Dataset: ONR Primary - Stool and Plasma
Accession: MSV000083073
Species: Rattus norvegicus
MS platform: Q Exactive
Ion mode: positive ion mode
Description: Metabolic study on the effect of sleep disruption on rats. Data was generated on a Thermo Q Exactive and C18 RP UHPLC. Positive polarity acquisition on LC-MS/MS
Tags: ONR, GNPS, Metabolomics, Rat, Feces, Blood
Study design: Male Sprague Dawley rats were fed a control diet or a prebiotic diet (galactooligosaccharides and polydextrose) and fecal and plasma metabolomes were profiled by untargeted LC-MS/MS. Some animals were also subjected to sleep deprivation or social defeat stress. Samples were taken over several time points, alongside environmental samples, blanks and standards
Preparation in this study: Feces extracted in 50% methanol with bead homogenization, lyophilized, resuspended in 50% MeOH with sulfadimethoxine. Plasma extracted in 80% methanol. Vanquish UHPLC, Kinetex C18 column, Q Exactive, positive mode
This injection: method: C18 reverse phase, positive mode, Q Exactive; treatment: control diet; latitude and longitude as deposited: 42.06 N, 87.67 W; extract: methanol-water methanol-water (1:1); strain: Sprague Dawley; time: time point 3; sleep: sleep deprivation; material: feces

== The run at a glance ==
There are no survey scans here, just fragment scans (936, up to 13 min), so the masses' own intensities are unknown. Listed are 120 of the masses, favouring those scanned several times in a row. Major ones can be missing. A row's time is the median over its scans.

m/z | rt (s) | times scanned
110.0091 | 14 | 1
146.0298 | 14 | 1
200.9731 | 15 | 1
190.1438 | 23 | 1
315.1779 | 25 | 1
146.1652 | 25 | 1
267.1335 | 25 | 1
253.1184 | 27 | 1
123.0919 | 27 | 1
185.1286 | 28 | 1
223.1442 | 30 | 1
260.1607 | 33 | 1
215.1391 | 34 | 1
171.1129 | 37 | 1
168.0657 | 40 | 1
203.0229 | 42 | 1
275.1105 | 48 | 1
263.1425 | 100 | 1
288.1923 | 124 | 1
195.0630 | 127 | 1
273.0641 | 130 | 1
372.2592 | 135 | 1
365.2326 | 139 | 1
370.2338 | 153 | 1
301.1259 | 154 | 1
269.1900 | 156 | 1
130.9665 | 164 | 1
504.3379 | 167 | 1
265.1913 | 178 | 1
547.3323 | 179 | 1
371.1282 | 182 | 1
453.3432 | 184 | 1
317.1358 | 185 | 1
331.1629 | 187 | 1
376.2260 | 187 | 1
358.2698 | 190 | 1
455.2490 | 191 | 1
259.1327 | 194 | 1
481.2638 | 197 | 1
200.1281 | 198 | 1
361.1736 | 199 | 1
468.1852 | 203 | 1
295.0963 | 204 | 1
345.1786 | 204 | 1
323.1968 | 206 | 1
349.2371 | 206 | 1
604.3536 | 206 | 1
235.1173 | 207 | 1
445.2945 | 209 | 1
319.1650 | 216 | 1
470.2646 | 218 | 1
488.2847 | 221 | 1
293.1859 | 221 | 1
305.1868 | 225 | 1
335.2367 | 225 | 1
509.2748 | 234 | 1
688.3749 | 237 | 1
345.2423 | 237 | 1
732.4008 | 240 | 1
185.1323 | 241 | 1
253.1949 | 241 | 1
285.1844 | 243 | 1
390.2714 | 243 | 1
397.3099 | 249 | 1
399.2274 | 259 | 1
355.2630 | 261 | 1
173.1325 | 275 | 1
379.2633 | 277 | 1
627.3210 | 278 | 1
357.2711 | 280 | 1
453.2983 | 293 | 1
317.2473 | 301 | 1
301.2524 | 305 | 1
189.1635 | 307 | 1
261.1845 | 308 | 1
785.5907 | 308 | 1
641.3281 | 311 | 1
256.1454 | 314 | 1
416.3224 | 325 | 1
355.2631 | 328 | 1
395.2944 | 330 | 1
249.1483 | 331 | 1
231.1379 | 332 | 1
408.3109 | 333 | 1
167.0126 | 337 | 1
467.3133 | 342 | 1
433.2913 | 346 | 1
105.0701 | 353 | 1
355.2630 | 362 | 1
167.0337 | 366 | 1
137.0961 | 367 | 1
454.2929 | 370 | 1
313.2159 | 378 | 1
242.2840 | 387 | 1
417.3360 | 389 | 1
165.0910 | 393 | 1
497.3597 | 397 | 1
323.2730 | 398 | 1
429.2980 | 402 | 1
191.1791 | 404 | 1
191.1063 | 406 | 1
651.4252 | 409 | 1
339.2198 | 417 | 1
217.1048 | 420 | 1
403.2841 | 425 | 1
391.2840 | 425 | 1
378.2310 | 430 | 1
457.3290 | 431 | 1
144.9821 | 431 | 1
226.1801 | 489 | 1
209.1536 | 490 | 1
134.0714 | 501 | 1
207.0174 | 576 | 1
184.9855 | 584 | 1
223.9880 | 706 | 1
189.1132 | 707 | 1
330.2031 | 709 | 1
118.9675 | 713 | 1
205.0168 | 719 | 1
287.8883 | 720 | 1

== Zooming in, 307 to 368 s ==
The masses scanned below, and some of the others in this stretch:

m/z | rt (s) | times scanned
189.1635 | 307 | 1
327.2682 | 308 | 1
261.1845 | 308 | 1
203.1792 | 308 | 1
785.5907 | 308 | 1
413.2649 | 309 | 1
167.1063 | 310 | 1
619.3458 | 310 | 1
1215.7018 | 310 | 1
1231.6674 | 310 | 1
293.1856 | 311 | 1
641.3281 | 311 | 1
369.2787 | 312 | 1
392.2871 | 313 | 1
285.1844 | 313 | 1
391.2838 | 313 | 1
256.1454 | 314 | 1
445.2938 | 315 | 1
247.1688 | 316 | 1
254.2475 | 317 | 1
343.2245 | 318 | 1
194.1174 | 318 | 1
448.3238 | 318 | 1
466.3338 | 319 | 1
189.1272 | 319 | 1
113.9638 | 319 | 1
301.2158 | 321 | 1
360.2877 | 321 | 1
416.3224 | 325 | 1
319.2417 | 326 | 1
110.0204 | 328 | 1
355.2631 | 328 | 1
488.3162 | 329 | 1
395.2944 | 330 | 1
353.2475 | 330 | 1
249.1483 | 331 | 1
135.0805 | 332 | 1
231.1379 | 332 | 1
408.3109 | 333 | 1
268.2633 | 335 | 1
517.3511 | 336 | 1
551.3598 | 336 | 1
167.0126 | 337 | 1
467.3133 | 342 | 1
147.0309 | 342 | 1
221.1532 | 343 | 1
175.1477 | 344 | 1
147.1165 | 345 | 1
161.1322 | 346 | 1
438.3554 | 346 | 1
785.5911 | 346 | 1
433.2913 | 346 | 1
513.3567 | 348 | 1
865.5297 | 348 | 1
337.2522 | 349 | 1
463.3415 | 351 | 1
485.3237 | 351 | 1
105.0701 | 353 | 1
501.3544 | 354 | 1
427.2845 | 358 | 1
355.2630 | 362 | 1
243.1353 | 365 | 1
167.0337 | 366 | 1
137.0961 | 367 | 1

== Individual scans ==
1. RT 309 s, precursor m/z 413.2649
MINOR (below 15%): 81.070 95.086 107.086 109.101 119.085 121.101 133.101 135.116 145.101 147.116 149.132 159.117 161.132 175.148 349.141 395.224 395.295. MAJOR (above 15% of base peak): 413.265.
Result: C24H38NaO4+; most likely C24H38O4 as [M+Na]+. No structure assigned. Likely class: Steroids and steroid derivatives.
Candidates for C24H38O4 [M+Na]+, with the chance of each:
- 7alpha-hydroxy-3-oxo-5beta-cholan-24-oate, CC(CCC(=O)O)C1CCC2C3C(O)CC4CC(=O)CCC4(C)C3CCC12C (0.07)
- Apocholic acid, CC(CCC(=O)O)C1CCC2=C3CCC4CC(O)CCC4(C)C3CC(O)C21C (0.07)
- 3beta,6beta-Dihydroxychol-4-en-24-oic Acid, CC(CCC(=O)O)C1CCC2C3CC(O)C4=CC(O)CCC4(C)C3CCC12C (0.04)
- not listed (0.82)
Annotated peaks:
- 413.265 = C24H38NaO4+ precursor
- 175.148 = C13H19+
- 161.132 = C12H17+
- 159.117 = C12H15+
- 149.132 = C11H17+
- 147.116 = C11H15+
- 145.101 = C11H13+
- 135.116 = C10H15+
- 133.101 = C10H13+
- 121.101 = C9H13+
- 119.085 = C9H11+
- 109.101 = C8H13+
- 107.086 = C8H11+
- 95.086 = C7H11+
- 81.070 = C6H9+

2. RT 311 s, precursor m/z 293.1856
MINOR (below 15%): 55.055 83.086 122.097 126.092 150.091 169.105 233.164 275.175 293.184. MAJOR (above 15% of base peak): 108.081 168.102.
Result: Ion formula C16H25N2O3+; adduct and structure open.
Annotated peaks:
- 293.184 = C16H25N2O3+ precursor
- 275.175 = C16H23N2O2+
- 168.102 = C9H14NO2+
- 150.091 = C9H12NO+
- 126.092 = C7H12NO+
- 108.081 = C7H10N+
- 83.086 = C6H11+

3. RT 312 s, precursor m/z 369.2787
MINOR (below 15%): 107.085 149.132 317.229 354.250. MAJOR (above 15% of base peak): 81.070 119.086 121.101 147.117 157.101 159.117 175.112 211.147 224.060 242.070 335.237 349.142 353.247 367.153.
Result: C25H37O2+; most likely C25H40O4 as [M+H-2H2O]+. No structure assigned. Likely class: Steroids and steroid derivatives. A better scan would help confirm this.
Annotated peaks:
- 353.247 = C24H33O2+
- 335.237 = C24H31O+
- 211.147 = C16H19+
- 175.112 = C12H15O+
- 159.117 = C12H15+
- 157.101 = C12H13+
- 149.132 = C11H17+
- 147.117 = C11H15+
- 121.101 = C9H13+
- 119.086 = C9H11+
- 107.085 = C8H11+
- 81.070 = C6H9+

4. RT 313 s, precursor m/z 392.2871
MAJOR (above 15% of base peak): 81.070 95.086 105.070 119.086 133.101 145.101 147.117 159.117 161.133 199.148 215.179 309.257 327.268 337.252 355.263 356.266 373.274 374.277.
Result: C24H39O4+; most likely C24H38O4 as [M+H]+. No structure assigned. Likely class: Steroids and steroid derivatives. The selected precursor is its M+1 isotope peak.

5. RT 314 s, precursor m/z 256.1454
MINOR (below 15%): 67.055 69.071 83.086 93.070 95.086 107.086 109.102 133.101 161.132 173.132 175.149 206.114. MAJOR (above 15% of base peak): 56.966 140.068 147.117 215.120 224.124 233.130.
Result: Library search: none. No confident formula. Small ions: 147.117 C11H15+, 133.101 C10H13+, 109.102 C8H13+, 107.086 C8H11+, 95.086 C7H11+, 93.070 C7H9+, 83.086 C6H11+, 69.071 C5H9+, 67.055 C5H7+.

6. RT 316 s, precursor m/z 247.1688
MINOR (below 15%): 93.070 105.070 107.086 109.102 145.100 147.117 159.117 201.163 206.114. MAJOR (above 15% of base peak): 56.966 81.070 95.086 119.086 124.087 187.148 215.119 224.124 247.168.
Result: Ion formula C16H23O2+; adduct and structure open.

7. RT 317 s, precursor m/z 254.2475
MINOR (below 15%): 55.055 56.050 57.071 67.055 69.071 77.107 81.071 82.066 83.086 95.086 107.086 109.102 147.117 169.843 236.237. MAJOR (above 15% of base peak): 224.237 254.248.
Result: Ion formula C16H32NO+; adduct and structure open.
Annotated peaks:
- 254.248 = C16H32NO+ precursor
- 236.237 = C16H30N+
- 224.237 = C15H30N+
- 109.102 = C8H13+
- 107.086 = C8H11+
- 95.086 = C7H11+
- 83.086 = C6H11+
- 82.066 = C5H8N+
- 81.071 = C6H9+
- 69.071 = C5H9+
- 67.055 = C5H7+
- 57.071 = C4H9+
- 56.050 = C3H6N+
- 55.055 = C4H7+

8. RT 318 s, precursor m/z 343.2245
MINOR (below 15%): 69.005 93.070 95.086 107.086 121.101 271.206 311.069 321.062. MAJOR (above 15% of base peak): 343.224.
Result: Ion formula probably C20H32NaO3+.
Annotated peaks:
- 343.224 = C20H32NaO3+ precursor
- 271.206 = C19H27O+
- 121.101 = C9H13+
- 107.086 = C8H11+
- 95.086 = C7H11+
- 93.070 = C7H9+

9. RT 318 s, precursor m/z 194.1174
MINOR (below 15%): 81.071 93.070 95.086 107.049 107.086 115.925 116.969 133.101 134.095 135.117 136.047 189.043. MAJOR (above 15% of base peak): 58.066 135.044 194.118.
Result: Ion formula C11H16NO2+; adduct and structure open.
Annotated peaks:
- 194.118 = C11H16NO2+ precursor
- 135.117 = C10H15+
- 135.044 = C8H7O2+
- 107.049 = C7H7O+
- 95.086 = C7H11+
- 81.071 = C6H9+
- 58.066 = C3H8N+

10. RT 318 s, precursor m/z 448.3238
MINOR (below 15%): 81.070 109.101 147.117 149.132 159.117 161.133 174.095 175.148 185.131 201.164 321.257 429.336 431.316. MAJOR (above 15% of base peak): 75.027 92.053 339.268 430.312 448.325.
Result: Ion formula probably C27H46NO2S+. This ion alone may not settle the call.
Annotated peaks:
- 448.325 = C27H46NO2S+ precursor
- 339.268 = C24H35O+
- 321.257 = C24H33+
- 201.164 = C15H21+
- 175.148 = C13H19+
- 174.095 = C8H16NOS+
- 161.133 = C12H17+
- 159.117 = C12H15+
- 149.132 = C11H17+
- 147.117 = C11H15+
- 109.101 = C8H13+
- 92.053 = C3H10NS+
- 81.070 = C6H9+
- 75.027 = C3H7S+

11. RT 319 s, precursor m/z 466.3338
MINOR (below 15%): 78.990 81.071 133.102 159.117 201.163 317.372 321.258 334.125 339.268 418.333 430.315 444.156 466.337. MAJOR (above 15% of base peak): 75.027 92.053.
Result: Tentatively CSCCNC(=O)CCC(C)C1CCC2C3CCC4CC(O)CCC4(C)C3CC(O)C12C or a related isomer (C27H47NO3S, [M+H]+). Likely class: Steroids and steroid derivatives.
Candidates for C27H47NO3S [M+H]+, with the chance of each:
- CSCCNC(=O)CCC(C)C1CCC2C3CCC4CC(O)CCC4(C)C3CC(O)C12C (0.31)
- CSCCNC(=O)CCC(C)C1CCC2C3C(O)CC4CC(O)CCC4(C)C3CCC12C (0.19)
- not listed (0.50)
Annotated peaks:
- 466.337 = C27H48NO3S+ precursor
- 430.315 = C27H44NOS+
- 418.333 = C26H44NO3+
- 339.268 = C24H35O+
- 321.258 = C24H33+
- 201.163 = C15H21+
- 159.117 = C12H15+
- 133.102 = C10H13+
- 92.053 = C3H10NS+
- 81.071 = C6H9+
- 75.027 = C3H7S+

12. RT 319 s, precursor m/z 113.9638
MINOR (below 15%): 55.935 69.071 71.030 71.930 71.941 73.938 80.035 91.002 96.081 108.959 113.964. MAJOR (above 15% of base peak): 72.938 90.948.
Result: Reads as iron adduct ion (FeC2H4NO+).

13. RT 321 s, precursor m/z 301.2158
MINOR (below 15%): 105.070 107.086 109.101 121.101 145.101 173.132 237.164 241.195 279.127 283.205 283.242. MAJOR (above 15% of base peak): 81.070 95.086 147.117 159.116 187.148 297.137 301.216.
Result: Ion formula C20H29O2+; adduct and structure open.
Annotated peaks:
- 301.216 = C20H29O2+ precursor
- 283.205 = C20H27O+
- 241.195 = C18H25+
- 237.164 = C18H21+
- 187.148 = C14H19+
- 173.132 = C13H17+
- 159.116 = C12H15+
- 147.117 = C11H15+
- 145.101 = C11H13+
- 121.101 = C9H13+
- 109.101 = C8H13+
- 107.086 = C8H11+
- 105.070 = C8H9+
- 95.086 = C7H11+
- 81.070 = C6H9+

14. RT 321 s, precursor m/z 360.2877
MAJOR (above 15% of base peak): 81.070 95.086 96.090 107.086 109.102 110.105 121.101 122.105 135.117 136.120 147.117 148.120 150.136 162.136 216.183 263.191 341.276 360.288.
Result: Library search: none. No confident formula. Small ions: 147.117 C11H15+, 135.117 C10H15+, 121.101 C9H13+, 109.102 C8H13+, 107.086 C8H11+, 95.086 C7H11+, 81.070 C6H9+.

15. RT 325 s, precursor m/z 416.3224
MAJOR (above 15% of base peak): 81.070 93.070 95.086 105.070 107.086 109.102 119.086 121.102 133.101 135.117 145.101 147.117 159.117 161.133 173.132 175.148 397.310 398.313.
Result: Ion formula probably C27H43O3+. The selected precursor is its M+1 isotope peak.

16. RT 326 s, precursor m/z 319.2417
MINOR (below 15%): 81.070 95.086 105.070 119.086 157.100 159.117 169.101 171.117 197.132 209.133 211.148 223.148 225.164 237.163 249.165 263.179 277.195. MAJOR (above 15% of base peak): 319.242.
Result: Ion formula C24H31+; adduct and structure open.
Annotated peaks:
- 319.242 = C24H31+ precursor
- 277.195 = C21H25+
- 263.179 = C20H23+
- 249.165 = C19H21+
- 225.164 = C17H21+
- 223.148 = C17H19+
- 211.148 = C16H19+
- 209.133 = C16H17+
- 197.132 = C15H17+
- 171.117 = C13H15+
- 169.101 = C13H13+
- 159.117 = C12H15+
- 157.100 = C12H13+
- 119.086 = C9H11+
- 105.070 = C8H9+
- 95.086 = C7H11+
- 81.070 = C6H9+

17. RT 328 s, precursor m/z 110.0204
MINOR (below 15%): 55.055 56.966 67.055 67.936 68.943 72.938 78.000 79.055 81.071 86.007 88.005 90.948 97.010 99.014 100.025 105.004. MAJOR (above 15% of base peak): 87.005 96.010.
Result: Likely inorganic or metal-containing ion. A better scan would help confirm this.

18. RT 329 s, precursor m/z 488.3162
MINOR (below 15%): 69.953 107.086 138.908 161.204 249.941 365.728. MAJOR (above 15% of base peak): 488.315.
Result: Ion formula C27H47NNaO3S+; adduct and structure open. This ion alone may not settle the call.

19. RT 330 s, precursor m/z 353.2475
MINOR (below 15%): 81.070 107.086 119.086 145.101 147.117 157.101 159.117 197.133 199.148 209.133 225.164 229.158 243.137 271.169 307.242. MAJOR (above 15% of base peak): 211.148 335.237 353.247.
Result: [M+H-2H2O]+ of C24H36O4; best candidate, uncertain: 3,12-Diketocholanic acid, CC(CCC(=O)O)C1CCC2C3CCC4CC(=O)CCC4(C)C3CC(=O)C12C. Likely class: Steroids and steroid derivatives.
Candidates for C24H36O4 [M+H-2H2O]+, with the chance of each:
- 3,12-Diketocholanic acid, CC(CCC(=O)O)C1CCC2C3CCC4CC(=O)CCC4(C)C3CC(=O)C12C (0.66)
- 7,12-Dioxo-5beta-cholan-24-oic acid, CC(CCC(=O)O)C1CCC2C3C(=O)CC4CCCCC4(C)C3CC(=O)C12C (0.03)
- not listed (0.31)
Annotated peaks:
- 353.247 = C24H33O2+ precursor
- 335.237 = C24H31O+
- 307.242 = C23H31+
- 271.169 = C18H23O2+
- 229.158 = C16H21O+
- 225.164 = C17H21+
- 211.148 = C16H19+
- 209.133 = C16H17+
- 199.148 = C15H19+
- 197.133 = C15H17+
- 159.117 = C12H15+
- 157.101 = C12H13+
- 147.117 = C11H15+
- 145.101 = C11H13+
- 119.086 = C9H11+
- 107.086 = C8H11+
- 81.070 = C6H9+

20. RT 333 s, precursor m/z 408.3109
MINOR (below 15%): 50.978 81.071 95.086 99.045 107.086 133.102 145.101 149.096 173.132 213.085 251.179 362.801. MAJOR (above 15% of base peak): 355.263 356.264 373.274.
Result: C24H42NO4+; most likely C24H38O4 as [M+NH4]+. No structure assigned. Likely class: Steroids and steroid derivatives.
Annotated peaks:
- 373.274 = C24H37O3+
- 355.263 = C24H35O2+
- 173.132 = C13H17+
- 149.096 = C10H13O+
- 145.101 = C11H13+
- 133.102 = C10H13+
- 107.086 = C8H11+
- 99.045 = C5H7O2+
- 95.086 = C7H11+
- 81.071 = C6H9+

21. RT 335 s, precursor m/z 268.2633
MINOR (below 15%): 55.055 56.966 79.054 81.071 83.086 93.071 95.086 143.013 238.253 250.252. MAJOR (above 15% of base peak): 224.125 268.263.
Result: Ion formula C17H34NO+; adduct and structure open.
Annotated peaks:
- 268.263 = C17H34NO+ precursor
- 238.253 = C16H32N+
- 95.086 = C7H11+
- 93.071 = C7H9+
- 83.086 = C6H11+
- 81.071 = C6H9+
- 79.054 = C6H7+
- 55.055 = C4H7+

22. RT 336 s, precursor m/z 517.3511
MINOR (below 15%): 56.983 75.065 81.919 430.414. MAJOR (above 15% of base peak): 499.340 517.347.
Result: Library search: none. Ranked ion formulas (unconfirmed): C29H50NaO6+ 0.16.

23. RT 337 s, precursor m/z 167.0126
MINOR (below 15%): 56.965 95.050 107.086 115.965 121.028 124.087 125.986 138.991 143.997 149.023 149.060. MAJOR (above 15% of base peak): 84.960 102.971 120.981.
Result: Likely inorganic or metal-containing ion.

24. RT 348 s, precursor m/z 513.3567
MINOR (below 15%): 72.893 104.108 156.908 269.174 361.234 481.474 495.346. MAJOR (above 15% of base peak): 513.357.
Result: Ion formula probably C30H50NaO5+. A better scan would help confirm this.

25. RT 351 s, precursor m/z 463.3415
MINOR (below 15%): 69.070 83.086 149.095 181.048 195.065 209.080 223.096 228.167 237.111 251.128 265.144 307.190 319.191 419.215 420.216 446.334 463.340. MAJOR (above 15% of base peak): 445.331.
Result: Ion formula probably C28H47O5+.
Annotated peaks:
- 463.340 = C28H47O5+ precursor
- 445.331 = C28H45O4+
- 307.190 = C18H27O4+
- 251.128 = C14H19O4+
- 223.096 = C12H15O4+
- 209.080 = C11H13O4+
- 195.065 = C10H11O4+
- 83.086 = C6H11+
- 69.070 = C5H9+

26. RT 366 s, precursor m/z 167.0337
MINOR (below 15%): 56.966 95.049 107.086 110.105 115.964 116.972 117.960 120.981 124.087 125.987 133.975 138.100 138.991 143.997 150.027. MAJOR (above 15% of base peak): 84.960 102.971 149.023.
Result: C8H7O4+; most likely C8H6O4 as [M+H]+. No structure assigned. Some main peaks are unassigned, so the spectrum may be mixed.

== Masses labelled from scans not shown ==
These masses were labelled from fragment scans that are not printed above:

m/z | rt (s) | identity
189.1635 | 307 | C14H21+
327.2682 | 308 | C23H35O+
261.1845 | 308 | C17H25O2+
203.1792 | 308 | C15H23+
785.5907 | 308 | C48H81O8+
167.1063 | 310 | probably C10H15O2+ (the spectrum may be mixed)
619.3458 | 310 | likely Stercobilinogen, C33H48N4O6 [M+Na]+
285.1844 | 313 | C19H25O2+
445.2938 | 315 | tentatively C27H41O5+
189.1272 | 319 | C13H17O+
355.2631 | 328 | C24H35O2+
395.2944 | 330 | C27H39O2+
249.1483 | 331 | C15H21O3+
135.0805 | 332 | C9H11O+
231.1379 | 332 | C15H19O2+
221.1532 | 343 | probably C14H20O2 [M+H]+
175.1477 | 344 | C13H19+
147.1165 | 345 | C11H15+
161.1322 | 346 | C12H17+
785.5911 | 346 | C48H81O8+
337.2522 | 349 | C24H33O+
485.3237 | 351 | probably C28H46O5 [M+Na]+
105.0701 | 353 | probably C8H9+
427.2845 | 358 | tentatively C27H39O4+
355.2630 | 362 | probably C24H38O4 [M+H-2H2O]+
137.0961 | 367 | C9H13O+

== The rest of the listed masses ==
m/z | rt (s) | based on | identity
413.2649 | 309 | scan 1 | probably C24H38O4 [M+Na]+
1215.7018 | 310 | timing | probably [2M+Na]+ of the molecule that gives 619.3458 (likely Stercobilinogen)
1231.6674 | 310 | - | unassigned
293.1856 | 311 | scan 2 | C16H25N2O3+
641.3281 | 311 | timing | probably [M+2Na-H]+ of the molecule that gives 619.3458 (likely Stercobilinogen)
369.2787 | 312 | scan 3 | probably C25H40O4 [M+H-2H2O]+
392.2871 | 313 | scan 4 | perhaps an isotope peak of C24H39O4+
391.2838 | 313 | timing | probably [M+H]+ of the molecule that gives 413.2649 (C24H38O4)
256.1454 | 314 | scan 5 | unassigned
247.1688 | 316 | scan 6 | probably C16H23O2+
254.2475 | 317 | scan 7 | C16H32NO+
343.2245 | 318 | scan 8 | tentatively C20H32NaO3+
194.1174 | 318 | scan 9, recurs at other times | C11H16NO2+ (perhaps background, or a peak's tail)
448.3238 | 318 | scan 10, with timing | probably [M+H-H2O]+ of the molecule that gives 466.3338 (C27H47NO3S)
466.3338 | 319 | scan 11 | tentatively CSCCNC(=O)CCC(C)C1CCC2C3CCC4CC(O)CCC4(C)C3CC(O)C12C or an isomer, C27H47NO3S [M+H]+
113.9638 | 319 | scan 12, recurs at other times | probably an iron adduct ion (perhaps background, or a peak's tail)
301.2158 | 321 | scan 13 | C20H29O2+
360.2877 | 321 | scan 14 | unassigned
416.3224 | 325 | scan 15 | perhaps an isotope peak of C27H43O3+
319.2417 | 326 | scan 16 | C24H31+
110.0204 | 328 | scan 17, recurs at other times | probably an inorganic or metal-containing ion (perhaps background, or a peak's tail)
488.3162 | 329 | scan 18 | probably C27H47NNaO3S+
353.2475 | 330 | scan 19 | tentatively 3,12-Diketocholanic acid, C24H36O4 [M+H-2H2O]+
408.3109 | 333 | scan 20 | probably C24H38O4 [M+NH4]+
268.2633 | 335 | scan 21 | C17H34NO+
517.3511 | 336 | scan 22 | unassigned
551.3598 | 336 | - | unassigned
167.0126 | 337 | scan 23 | probably an inorganic or metal-containing ion
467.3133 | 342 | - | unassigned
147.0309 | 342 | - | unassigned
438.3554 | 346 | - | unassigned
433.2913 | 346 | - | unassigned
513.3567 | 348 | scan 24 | tentatively C30H50NaO5+
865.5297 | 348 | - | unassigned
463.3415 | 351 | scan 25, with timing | probably [M+H]+ of the molecule that gives 485.3237 (C28H46O5)
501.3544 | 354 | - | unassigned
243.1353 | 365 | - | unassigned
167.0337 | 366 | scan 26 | probably C8H6O4 [M+H]+ (the spectrum may be mixed)

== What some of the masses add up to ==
- At 309 s, 2 masses probably come from one molecule, C24H38O4: 413.2649 [M+Na]+ and 391.2838 [M+H]+.
- At 310 s, 3 masses probably come from one molecule, likely Stercobilinogen (C33H48N4O6): 619.3458 [M+Na]+, 641.3281 [M+2Na-H]+ and 1215.7018 [2M+Na]+.
- At 319 s, 2 masses probably come from one molecule, tentatively CSCCNC(=O)CCC(C)C1CCC2C3CCC4CC(O)CCC4(C)C3CC(O)C12C or an isomer (C27H47NO3S): 466.3338 [M+H]+ and 448.3238 [M+H-H2O]+.
- At 351 s, 2 masses probably come from one molecule, C28H46O5: 485.3237 [M+Na]+ and 463.3415 [M+H]+.